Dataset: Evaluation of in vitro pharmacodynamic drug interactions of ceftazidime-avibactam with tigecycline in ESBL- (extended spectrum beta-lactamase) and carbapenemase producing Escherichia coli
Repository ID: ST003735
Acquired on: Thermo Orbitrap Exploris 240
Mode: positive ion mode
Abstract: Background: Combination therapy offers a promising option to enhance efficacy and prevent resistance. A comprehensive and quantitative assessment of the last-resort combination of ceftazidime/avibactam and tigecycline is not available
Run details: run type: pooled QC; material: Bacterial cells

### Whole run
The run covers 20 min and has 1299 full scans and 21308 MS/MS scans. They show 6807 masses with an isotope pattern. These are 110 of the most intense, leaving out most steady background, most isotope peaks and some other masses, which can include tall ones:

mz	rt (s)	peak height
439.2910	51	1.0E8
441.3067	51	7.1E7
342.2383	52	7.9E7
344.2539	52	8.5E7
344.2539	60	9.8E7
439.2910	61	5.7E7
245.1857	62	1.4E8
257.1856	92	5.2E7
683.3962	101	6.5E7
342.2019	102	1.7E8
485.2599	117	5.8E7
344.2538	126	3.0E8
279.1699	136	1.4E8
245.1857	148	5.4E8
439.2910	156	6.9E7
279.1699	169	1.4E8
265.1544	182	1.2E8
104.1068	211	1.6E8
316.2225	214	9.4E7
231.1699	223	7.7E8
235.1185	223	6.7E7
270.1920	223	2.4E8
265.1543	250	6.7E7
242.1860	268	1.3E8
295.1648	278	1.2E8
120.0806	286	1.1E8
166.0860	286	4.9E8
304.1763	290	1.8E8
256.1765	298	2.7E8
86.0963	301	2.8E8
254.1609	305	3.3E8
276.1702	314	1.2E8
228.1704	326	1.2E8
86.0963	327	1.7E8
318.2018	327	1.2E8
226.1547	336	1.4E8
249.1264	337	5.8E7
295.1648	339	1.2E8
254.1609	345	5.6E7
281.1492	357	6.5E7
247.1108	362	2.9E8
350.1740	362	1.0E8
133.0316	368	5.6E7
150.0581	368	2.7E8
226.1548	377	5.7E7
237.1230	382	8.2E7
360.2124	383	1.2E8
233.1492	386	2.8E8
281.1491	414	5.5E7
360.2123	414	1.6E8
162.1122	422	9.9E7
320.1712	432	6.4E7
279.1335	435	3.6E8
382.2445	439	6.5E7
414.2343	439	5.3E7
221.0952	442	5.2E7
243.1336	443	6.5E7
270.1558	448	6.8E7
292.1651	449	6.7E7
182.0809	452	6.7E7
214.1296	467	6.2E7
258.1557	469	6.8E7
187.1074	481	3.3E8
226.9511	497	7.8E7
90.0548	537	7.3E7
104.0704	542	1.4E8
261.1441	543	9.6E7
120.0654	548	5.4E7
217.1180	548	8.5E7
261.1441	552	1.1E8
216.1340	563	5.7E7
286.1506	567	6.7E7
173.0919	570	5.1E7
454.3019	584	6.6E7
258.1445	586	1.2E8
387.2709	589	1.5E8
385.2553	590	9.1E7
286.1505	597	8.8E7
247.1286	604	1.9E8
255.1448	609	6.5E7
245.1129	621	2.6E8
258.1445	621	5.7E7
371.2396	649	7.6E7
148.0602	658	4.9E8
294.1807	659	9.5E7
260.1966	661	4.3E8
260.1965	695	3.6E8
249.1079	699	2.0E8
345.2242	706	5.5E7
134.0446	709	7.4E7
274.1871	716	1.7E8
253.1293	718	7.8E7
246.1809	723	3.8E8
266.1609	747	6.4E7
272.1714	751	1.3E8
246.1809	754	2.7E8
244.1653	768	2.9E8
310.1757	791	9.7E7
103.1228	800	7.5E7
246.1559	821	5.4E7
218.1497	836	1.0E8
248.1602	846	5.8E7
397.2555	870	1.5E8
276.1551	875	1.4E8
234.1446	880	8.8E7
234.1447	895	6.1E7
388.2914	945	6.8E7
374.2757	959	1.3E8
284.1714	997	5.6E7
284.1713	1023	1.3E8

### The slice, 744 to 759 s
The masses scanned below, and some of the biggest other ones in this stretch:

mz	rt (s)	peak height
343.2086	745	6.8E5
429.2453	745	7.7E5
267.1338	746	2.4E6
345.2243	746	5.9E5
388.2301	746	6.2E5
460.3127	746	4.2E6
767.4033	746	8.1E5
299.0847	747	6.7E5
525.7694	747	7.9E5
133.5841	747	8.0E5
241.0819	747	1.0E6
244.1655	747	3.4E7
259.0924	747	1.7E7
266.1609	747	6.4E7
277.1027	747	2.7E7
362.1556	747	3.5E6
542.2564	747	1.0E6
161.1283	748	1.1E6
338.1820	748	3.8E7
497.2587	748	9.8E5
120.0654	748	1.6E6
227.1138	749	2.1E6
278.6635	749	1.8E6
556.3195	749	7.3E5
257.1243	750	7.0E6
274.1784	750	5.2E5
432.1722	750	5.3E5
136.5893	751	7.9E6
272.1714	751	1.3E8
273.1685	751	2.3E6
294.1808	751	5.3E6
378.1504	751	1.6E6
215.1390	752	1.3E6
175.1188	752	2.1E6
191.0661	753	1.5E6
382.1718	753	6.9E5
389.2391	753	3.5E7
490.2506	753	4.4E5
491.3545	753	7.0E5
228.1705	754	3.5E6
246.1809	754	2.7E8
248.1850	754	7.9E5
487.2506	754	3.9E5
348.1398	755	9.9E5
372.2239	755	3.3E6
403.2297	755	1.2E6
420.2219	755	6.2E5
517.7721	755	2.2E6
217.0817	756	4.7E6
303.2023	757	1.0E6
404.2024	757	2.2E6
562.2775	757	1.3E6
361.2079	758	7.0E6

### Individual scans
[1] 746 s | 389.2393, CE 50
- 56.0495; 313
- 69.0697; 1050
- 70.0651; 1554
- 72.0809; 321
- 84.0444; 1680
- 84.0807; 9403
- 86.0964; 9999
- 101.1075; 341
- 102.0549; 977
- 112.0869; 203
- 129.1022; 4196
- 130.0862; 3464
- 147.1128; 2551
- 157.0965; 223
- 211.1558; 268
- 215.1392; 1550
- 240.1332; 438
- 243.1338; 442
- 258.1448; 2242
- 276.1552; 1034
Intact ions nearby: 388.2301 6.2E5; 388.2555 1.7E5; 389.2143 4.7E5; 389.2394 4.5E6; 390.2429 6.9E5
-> [M+H]+ of C17H32N4O6; a weak lead is glutamylleucyllysine, CC(C)CC(NC(=O)C(N)CCC(=O)O)C(=O)NC(CCCCN)C(=O)O or something close to it.
Structure candidates for C17H32N4O6 [M+H]+, most likely first: 0.21 glutamylleucyllysine, CC(C)CC(NC(=O)C(N)CCC(=O)O)C(=O)NC(CCCCN)C(=O)O; 0.09 leucylglutamyllysine, CC(C)CC(N)C(=O)NC(CCC(=O)O)C(=O)NC(CCCCN)C(=O)O; 0.06 glutamylisoleucyllysine, CCC(C)C(NC(=O)C(N)CCC(=O)O)C(=O)NC(CCCCN)C(=O)O; 0.04 IEK, CCC(C)C(N)C(=O)NC(CCC(=O)O)C(=O)NC(CCCCN)C(=O)O; 0.60 something else
Peak formulas, by exact mass: 69.0697 = C5H9+; 70.0651 = C4H8N+; 84.0444 = C4H6NO+; 84.0807 = C5H10N+; 86.0964 = C5H12N+; 102.0549 = C4H8NO2+; 129.1022 = C6H13N2O+; 130.0862 = C6H12NO2+; 147.1128 = C6H15N2O2+; 215.1392 = C10H19N2O3+ (loss of C7H14N2O3); 240.1332 = C11H18N3O3+ (loss of C6H15NO3); 243.1338 = C11H19N2O4+ (loss of C6H14N2O2); 258.1448 = C11H20N3O4+ (loss of C6H13NO2); 276.1552 = C11H22N3O5+ (loss of C6H11NO)

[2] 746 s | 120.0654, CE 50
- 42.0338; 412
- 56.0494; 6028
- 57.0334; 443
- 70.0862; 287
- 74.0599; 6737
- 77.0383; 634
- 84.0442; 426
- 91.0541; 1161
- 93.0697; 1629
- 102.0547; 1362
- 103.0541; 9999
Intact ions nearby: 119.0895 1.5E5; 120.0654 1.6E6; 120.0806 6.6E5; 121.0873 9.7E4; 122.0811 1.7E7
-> The ion is C4H10NO3+. Class: Carboxylic acids and derivatives.
Peak formulas, by exact mass: 42.0338 = C2H4N+ (loss of C2H6O3); 56.0494 = C3H6N+ (loss of CH2O2 + H2O); 57.0334 = C3H5O+ (loss of CH5NO2); 74.0599 = C3H8NO+ (loss of CH2O2); 84.0442 = C4H6NO+ (loss of 2 H2O); 102.0547 = C4H8NO2+ (loss of H2O)

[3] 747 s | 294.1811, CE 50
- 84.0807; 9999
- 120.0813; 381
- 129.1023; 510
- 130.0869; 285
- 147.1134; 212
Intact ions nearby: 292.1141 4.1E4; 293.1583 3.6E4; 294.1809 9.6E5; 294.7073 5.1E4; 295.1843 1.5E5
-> [M+H]+ of C15H23N3O3; a weak lead is Lysylphenylalanine, NCCCCC(N)C(=O)NC(Cc1ccccc1)C(=O)O or something close to it. Class: Carboxylic acids and derivatives.
Structure candidates for C15H23N3O3 [M+H]+, most likely first: 0.35 Lysylphenylalanine, NCCCCC(N)C(=O)NC(Cc1ccccc1)C(=O)O; 0.06 phenylalanyllysine, NCCCCC(NC(=O)C(N)Cc1ccccc1)C(=O)O; 0.59 something else
Peak formulas, by exact mass: 84.0807 = C5H10N+; 129.1023 = C6H13N2O+ (loss of C9H11NO2)

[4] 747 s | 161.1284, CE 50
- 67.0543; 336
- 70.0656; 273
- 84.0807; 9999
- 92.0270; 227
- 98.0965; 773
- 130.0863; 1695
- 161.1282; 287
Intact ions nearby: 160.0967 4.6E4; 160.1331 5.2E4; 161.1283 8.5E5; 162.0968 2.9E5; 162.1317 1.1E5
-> The ion is C7H17N2O2+. Class: Carboxylic acids and derivatives.
Peak formulas, by exact mass: 84.0807 = C5H10N+ (loss of C2H7NO2); 98.0965 = C6H12N+ (loss of CH5NO2); 130.0863 = C6H12NO2+ (loss of CH5N); 161.1282 = precursor

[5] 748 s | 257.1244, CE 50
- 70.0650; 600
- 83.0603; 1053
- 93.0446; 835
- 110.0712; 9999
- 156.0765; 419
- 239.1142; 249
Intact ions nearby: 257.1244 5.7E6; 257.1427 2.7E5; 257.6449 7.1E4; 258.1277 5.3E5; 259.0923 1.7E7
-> Ion C10H17N4O4+, likely [M+H]+ of C10H16N4O4; structure open.
Structure candidates for C10H16N4O4 [M+H]+, most likely first: 0.42 Histidylthreonine, CC(O)C(NC(=O)C(N)Cc1c[nH]cn1)C(=O)O; 0.07 Thr-His, CC(O)C(N)C(=O)NC(Cc1cnc[nH]1)C(=O)O; 0.51 something else
Peak formulas, by exact mass: 70.0650 = C4H8N+ (loss of C6H9N3O4); 83.0603 = C4H7N2+ (loss of C6H10N2O4); 93.0446 = C5H5N2+ (loss of C5H12N2O4); 110.0712 = C5H8N3+ (loss of C5H9NO4); 156.0765 = C6H10N3O2+ (loss of C4H7NO2)

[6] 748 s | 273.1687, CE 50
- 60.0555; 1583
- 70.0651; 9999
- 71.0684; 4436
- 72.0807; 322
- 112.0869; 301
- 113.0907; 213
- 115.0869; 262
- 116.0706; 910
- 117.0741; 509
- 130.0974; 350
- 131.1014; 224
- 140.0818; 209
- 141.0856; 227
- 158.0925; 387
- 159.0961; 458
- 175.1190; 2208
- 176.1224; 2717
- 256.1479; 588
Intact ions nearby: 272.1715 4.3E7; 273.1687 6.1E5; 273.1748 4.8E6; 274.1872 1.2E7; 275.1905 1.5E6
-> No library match. No formula scored well. By mass alone: 70.0651 C4H8N+. Often a marker: 70.0651 (proline immonium); isomers are possible. The spectrum may be mixed.

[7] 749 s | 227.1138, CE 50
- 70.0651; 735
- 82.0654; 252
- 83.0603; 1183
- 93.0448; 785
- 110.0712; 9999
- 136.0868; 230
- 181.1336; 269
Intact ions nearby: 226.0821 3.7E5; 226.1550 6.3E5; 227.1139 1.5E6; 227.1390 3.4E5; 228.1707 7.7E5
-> Ion C9H15N4O3+, likely [M+H]+ of C9H14N4O3; structure open.
Structure candidates for C9H14N4O3 [M+H]+, most likely first: 0.12 CC(NC(=O)C(N)Cc1cnc[nH]1)C(=O)O; 0.03 Alanylhistidine, CC(N)C(=O)NC(Cc1cnc[nH]1)C(=O)O; 0.85 something else
Peak formulas, by exact mass: 70.0651 = C4H8N+ (loss of C5H7N3O3); 83.0603 = C4H7N2+ (loss of C5H8N2O3); 93.0448 = C5H5N2+ (loss of C4H10N2O3); 110.0712 = C5H8N3+ (loss of C4H7NO3)

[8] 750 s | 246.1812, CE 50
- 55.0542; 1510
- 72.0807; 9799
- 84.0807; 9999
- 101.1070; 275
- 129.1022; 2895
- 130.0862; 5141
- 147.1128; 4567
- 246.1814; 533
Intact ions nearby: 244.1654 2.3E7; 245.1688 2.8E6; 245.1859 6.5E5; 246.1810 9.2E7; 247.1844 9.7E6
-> [M+H]+ of C11H23N3O3; a weak lead is Valyllysine, CC(C)C(N)C(=O)NC(CCCCN)C(=O)O or something close to it. Class: Carboxylic acids and derivatives.
Peak formulas, by exact mass: 55.0542 = C4H7+ (loss of C7H17N3O3); 72.0807 = C4H10N+ (loss of C7H14N2O3); 84.0807 = C5H10N+ (loss of C6H14N2O3); 129.1022 = C6H13N2O+ (loss of C5H11NO2); 130.0862 = C6H12NO2+ (loss of C5H12N2O); 147.1128 = C6H15N2O2+ (loss of C5H9NO); 246.1814 = precursor

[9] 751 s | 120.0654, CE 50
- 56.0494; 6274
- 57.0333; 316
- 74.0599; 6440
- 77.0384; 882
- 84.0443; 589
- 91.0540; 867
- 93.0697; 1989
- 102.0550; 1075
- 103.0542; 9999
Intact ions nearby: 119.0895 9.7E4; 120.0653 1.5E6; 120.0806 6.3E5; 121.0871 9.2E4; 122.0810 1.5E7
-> The ion is C4H10NO3+. Class: Carboxylic acids and derivatives.
Peak formulas, by exact mass: 56.0494 = C3H6N+ (loss of CH2O2 + H2O); 74.0599 = C3H8NO+ (loss of CH2O2); 84.0443 = C4H6NO+ (loss of 2 H2O); 102.0550 = C4H8NO2+ (loss of H2O)

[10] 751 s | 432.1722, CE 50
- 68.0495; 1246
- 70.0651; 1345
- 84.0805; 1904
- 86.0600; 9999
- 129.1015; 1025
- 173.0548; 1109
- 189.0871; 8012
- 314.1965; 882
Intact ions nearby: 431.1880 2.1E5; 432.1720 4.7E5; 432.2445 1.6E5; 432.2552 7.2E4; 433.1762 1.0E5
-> Ion C16H26N5O9+, likely [M+H]+ of C16H25N5O9; structure open.
Peak formulas, by exact mass: 68.0495 = C4H6N+; 70.0651 = C4H8N+; 84.0805 = C5H10N+; 86.0600 = C4H8NO+; 129.1015 = C6H13N2O+; 173.0548 = C6H9N2O4+; 189.0871 = C7H13N2O4+

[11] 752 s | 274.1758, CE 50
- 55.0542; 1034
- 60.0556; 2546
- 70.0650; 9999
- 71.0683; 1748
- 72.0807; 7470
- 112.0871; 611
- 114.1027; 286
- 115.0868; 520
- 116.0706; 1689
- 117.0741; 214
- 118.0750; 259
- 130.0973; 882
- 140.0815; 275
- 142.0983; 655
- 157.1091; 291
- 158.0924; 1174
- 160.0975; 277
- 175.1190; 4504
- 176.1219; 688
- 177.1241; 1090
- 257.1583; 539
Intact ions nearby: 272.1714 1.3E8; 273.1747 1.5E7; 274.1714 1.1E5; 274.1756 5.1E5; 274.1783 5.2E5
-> Ion C12H24N3O4+, likely [M+H]+ of C12H23N3O4; structure open.
Peak formulas, by exact mass: 55.0542 = C4H7+; 70.0650 = C4H8N+; 72.0807 = C4H10N+; 112.0871 = C5H10N3+ (loss of C7H14O4); 115.0868 = C5H11N2O+ (loss of C7H13NO3); 116.0706 = C5H10NO2+ (loss of C7H14N2O2); 130.0973 = C5H12N3O+ (loss of C7H12O3); 142.0983 = C6H12N3O+ (loss of C6H12O3); 158.0924 = C6H12N3O2+ (loss of C6H12O2)

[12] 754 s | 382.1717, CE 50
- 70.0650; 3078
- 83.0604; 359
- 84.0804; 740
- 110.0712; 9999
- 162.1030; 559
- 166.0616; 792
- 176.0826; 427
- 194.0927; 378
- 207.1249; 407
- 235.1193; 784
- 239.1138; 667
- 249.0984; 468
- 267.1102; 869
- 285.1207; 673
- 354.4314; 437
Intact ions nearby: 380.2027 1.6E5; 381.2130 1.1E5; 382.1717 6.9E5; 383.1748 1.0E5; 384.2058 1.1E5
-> The ion is C16H24N5O6+. Class: Polypeptides.
Peak formulas, by exact mass: 70.0650 = C4H8N+; 84.0804 = C5H10N+; 110.0712 = C5H8N3+; 162.1030 = C9H12N3+; 166.0616 = C7H8N3O2+; 176.0826 = C9H10N3O+; 235.1193 = C11H15N4O2+ (loss of C5H9NO4); 239.1138 = C10H15N4O3+ (loss of C6H9NO3); 249.0984 = C11H13N4O3+ (loss of C5H11NO3)

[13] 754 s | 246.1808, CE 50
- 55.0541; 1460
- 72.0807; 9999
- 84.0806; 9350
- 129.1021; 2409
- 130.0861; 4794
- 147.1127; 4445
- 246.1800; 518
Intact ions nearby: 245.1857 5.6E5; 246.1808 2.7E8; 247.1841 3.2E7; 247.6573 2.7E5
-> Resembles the [M+H]+ spectrum of isoleucyl-lysine (CCC(C)C(N)C(=O)NC(CCCCN)C(=O)O, m/z 260.1969); the precursor differs by -CH2. 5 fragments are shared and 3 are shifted. Likely C11H23N3O3, observed as [M+H]+. The formula is firmer than the structure.
Peak formulas, by exact mass: 55.0541 = C4H7+ (loss of C7H17N3O3); 72.0807 = C4H10N+ (loss of C7H14N2O3); 84.0806 = C5H10N+ (loss of C6H14N2O3); 129.1021 = C6H13N2O+ (loss of C5H11NO2); 130.0861 = C6H12NO2+ (loss of C5H12N2O); 147.1127 = C6H15N2O2+ (loss of C5H9NO); 246.1800 = precursor

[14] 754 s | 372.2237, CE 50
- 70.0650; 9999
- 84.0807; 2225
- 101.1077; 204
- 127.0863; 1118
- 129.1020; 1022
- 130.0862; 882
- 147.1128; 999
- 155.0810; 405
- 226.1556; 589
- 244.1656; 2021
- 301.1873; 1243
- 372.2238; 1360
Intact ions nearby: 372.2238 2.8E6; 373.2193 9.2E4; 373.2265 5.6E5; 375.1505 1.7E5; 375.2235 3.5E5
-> Ion C16H30N5O5+, likely [M+H]+ of C16H29N5O5; structure open. Class: Polypeptides.
Structure candidates for C16H29N5O5 [M+H]+, most likely first: 0.23 CC(N)C(=O)NCC(=O)N1CCCC1C(=O)NC(CCCCN)C(=O)O (in silico); 0.77 something else
Peak formulas, by exact mass: 70.0650 = C4H8N+; 84.0807 = C5H10N+; 127.0863 = C6H11N2O+; 129.1020 = C6H13N2O+; 130.0862 = C6H12NO2+; 147.1128 = C6H15N2O2+; 155.0810 = C7H11N2O2+; 226.1556 = C11H20N3O2+ (loss of C5H10N2O3); 244.1656 = C11H22N3O3+ (loss of C5H8N2O2); 301.1873 = C13H25N4O4+ (loss of C3H5NO); 372.2238 = precursor

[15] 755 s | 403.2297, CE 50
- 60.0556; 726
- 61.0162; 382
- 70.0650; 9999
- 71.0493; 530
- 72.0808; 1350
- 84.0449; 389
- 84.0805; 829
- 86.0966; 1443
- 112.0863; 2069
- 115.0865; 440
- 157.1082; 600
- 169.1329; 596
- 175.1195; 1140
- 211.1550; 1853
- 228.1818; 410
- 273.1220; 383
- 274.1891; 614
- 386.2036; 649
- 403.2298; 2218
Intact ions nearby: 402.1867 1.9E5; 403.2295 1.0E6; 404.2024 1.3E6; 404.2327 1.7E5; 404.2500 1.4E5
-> Ion C16H31N6O6+, likely [M+H]+ of C16H30N6O6; structure open.
Peak formulas, by exact mass: 70.0650 = C4H8N+; 71.0493 = C4H7O+; 72.0808 = C4H10N+; 84.0805 = C5H10N+; 86.0966 = C5H12N+; 112.0863 = C5H10N3+; 115.0865 = C5H11N2O+; 157.1082 = C6H13N4O+; 169.1329 = C9H17N2O+; 175.1195 = C6H15N4O2+; 211.1550 = C10H19N4O+ (loss of C6H12N2O5); 228.1818 = C10H22N5O+ (loss of C6H9NO5); 386.2036 = C16H28N5O6+ (loss of NH3); 403.2298 = precursor

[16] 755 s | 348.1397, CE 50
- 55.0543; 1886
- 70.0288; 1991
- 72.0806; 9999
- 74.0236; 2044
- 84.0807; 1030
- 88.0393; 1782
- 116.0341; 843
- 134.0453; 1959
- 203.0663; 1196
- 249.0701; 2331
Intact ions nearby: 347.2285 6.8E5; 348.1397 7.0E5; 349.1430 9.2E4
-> Ion C13H22N3O8+, likely [M+H]+ of C13H21N3O8; structure open.
Peak formulas, by exact mass: 55.0543 = C4H7+; 70.0288 = C3H4NO+; 72.0806 = C4H10N+; 74.0236 = C2H4NO2+; 84.0807 = C5H10N+; 88.0393 = C3H6NO2+; 116.0341 = C4H6NO3+; 134.0453 = C4H8NO4+; 203.0663 = C7H11N2O5+ (loss of C6H11NO3)

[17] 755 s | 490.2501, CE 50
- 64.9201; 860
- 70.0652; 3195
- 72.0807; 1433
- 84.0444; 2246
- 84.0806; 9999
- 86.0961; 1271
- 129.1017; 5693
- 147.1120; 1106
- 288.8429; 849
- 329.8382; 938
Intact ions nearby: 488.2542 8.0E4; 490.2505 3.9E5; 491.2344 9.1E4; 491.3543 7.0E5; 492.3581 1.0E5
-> Ion C20H36N5O9+, likely [M+H]+ of C20H35N5O9; structure open.
Peak formulas, by exact mass: 70.0652 = C4H8N+; 72.0807 = C4H10N+; 84.0444 = C4H6NO+; 84.0806 = C5H10N+; 86.0961 = C5H12N+; 129.1017 = C6H13N2O+; 147.1120 = C6H15N2O2+

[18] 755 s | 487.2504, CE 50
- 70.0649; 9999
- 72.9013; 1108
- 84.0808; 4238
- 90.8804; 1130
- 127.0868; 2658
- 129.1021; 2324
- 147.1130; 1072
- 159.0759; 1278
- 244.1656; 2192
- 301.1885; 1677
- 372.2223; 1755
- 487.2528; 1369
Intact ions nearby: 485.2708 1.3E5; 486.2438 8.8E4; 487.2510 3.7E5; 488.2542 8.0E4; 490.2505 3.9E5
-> Ion C20H35N6O8+, likely [M+H]+ of C20H34N6O8; structure open. Class: Polypeptides.
Structure candidates for C20H34N6O8 [M+H]+, most likely first: 0.21 CC(NC(=O)C(N)CC(=O)O)C(=O)NCC(=O)N1CCCC1C(=O)NC(CCCCN)C(=O)O (in silico); 0.79 something else
Peak formulas, by exact mass: 70.0649 = C4H8N+; 84.0808 = C5H10N+; 127.0868 = C6H11N2O+; 129.1021 = C6H13N2O+; 147.1130 = C6H15N2O2+; 159.0759 = C6H11N2O3+; 244.1656 = C11H22N3O3+; 487.2528 = precursor

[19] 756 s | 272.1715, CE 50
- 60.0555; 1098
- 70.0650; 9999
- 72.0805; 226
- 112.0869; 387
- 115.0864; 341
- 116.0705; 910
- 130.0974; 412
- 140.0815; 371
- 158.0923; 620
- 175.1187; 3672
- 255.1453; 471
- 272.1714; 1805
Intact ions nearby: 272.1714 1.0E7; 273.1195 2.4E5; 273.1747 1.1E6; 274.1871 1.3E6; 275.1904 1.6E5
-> Ion C11H22N5O3+, likely [M+H]+ of C11H21N5O3; structure open. Class: Carboxylic acids and derivatives.
Structure candidates for C11H21N5O3 [M+H]+, most likely first: 0.40 NC(N)=NCCCC(N)C(=O)N1CCCC1C(=O)O; 0.07 Prolylarginine, N=C(N)NCCCC(NC(=O)C1CCCN1)C(=O)O; 0.53 something else
Peak formulas, by exact mass: 70.0650 = C4H8N+; 116.0705 = C5H10NO2+ (loss of C6H12N4O); 130.0974 = C5H12N3O+ (loss of C6H10N2O2); 158.0923 = C6H12N3O2+ (loss of C5H10N2O); 175.1187 = C6H15N4O2+ (loss of C5H7NO); 255.1453 = C11H19N4O3+ (loss of NH3); 272.1714 = precursor

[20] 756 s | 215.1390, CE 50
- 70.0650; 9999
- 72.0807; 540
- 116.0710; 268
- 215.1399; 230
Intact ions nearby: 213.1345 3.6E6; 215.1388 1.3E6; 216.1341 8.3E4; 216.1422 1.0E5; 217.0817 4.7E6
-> [M+H]+ of C10H18N2O3; probably H-Pro-Val-OH, CC(C)C(NC(=O)C1CCCN1)C(=O)O or a near isomer. Class: Carboxylic acids and derivatives.
Peak formulas, by exact mass: 70.0650 = C4H8N+ (loss of C6H11NO3); 72.0807 = C4H10N+ (loss of C6H9NO3); 215.1399 = precursor

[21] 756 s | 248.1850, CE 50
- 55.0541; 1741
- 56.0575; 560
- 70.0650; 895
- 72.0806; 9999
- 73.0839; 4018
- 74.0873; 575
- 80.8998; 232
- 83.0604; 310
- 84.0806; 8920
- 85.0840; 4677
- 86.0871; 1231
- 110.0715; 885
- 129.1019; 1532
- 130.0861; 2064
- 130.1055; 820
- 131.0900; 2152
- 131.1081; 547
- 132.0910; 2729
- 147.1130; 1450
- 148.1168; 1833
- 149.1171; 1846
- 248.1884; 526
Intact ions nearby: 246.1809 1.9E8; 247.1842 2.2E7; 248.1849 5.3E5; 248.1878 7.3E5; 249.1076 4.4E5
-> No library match. No formula scored well. By mass alone: 149.1171 C7H17O3+, 130.0861 C6H12NO2+, 110.0715 C5H8N3+, 84.0806 C5H10N+, 72.0806 C4H10N+, 70.0650 C4H8N+, 55.0541 C4H7+. Often a marker: 84.0806 (lysine or pipecolate immonium); isomers are possible.

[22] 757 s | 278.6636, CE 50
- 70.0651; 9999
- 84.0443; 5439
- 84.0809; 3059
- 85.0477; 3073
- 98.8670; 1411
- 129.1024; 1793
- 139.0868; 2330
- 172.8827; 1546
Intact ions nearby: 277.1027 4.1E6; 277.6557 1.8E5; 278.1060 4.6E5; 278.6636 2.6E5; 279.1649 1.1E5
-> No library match. No formula scored well. By mass alone: 70.0651 C4H8N+. Often a marker: 70.0651 (proline immonium); isomers are possible.

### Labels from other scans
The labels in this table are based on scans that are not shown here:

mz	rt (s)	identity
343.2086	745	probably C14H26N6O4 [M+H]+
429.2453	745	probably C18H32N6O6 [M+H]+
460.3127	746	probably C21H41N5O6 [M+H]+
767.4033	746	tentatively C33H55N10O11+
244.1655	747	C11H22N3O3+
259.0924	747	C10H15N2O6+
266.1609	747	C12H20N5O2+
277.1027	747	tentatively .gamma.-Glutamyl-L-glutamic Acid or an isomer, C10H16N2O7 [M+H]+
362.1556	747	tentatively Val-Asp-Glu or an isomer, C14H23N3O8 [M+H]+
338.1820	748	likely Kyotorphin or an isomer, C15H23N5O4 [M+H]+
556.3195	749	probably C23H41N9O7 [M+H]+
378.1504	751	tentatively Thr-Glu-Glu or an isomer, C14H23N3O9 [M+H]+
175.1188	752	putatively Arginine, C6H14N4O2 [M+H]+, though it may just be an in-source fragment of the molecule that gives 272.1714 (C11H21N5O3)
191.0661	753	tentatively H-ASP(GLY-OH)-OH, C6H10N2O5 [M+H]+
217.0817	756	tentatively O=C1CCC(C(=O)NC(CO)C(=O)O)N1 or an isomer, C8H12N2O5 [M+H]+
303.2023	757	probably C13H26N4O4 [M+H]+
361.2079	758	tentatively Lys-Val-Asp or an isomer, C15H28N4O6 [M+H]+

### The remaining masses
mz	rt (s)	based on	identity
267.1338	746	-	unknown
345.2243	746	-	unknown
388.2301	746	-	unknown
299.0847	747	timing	probably [M+Na]+ of the molecule that gives 277.1027 (tentatively .gamma.-Glutamyl-L-glutamic Acid or an isomer)
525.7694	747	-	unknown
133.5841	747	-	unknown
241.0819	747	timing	probably [M+H-2H2O]+ of the molecule that gives 277.1027 (tentatively .gamma.-Glutamyl-L-glutamic Acid or an isomer)
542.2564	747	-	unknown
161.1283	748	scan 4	C7H17N2O2+
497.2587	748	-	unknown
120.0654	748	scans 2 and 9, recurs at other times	C4H10NO3+ (perhaps background, or a peak's tail)
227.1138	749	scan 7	probably C9H14N4O3 [M+H]+
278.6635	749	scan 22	unknown
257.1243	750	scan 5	probably C10H16N4O4 [M+H]+
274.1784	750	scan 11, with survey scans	probably an isotope peak of 272.1714, and not the ion that its scan alone suggests
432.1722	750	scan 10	probably C16H25N5O9 [M+H]+
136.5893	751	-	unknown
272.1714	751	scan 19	probably C11H21N5O3 [M+H]+
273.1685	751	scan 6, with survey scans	probably an isotope peak of 272.1714
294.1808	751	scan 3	tentatively Lysylphenylalanine or an isomer, C15H23N3O3 [M+H]+
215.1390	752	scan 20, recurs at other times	likely H-Pro-Val-OH or an isomer, C10H18N2O3 [M+H]+ (perhaps background, or a peak's tail)
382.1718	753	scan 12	C16H24N5O6+
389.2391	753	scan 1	tentatively glutamylleucyllysine or an isomer, C17H32N4O6 [M+H]+
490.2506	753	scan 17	probably C20H35N5O9 [M+H]+
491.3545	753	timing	probably [2M+H]+ of the molecule that gives 246.1809 (tentatively Valyllysine or an isomer)
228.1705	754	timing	probably [M+H-H2O]+ of the molecule that gives 246.1809 (tentatively Valyllysine or an isomer)
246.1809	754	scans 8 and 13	tentatively Valyllysine or an isomer, C11H23N3O3 [M+H]+
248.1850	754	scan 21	unknown
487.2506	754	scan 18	probably C20H34N6O8 [M+H]+
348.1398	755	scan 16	probably C13H21N3O8 [M+H]+
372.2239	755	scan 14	probably C16H29N5O5 [M+H]+
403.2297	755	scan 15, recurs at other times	probably C16H30N6O6 [M+H]+ (perhaps background, or a peak's tail)
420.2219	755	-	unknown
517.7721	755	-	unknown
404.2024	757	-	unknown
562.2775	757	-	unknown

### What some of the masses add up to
- At 747 s, 3 masses probably come from one molecule, tentatively .gamma.-Glutamyl-L-glutamic Acid or an isomer (C10H16N2O7): 277.1027 [M+H]+, 299.0847 [M+Na]+ and 241.0819 [M+H-2H2O]+.
- At 754 s, 3 masses probably come from one molecule, tentatively Valyllysine or an isomer (C11H23N3O3): 246.1809 [M+H]+, 228.1705 [M+H-H2O]+ and 491.3545 [2M+H]+.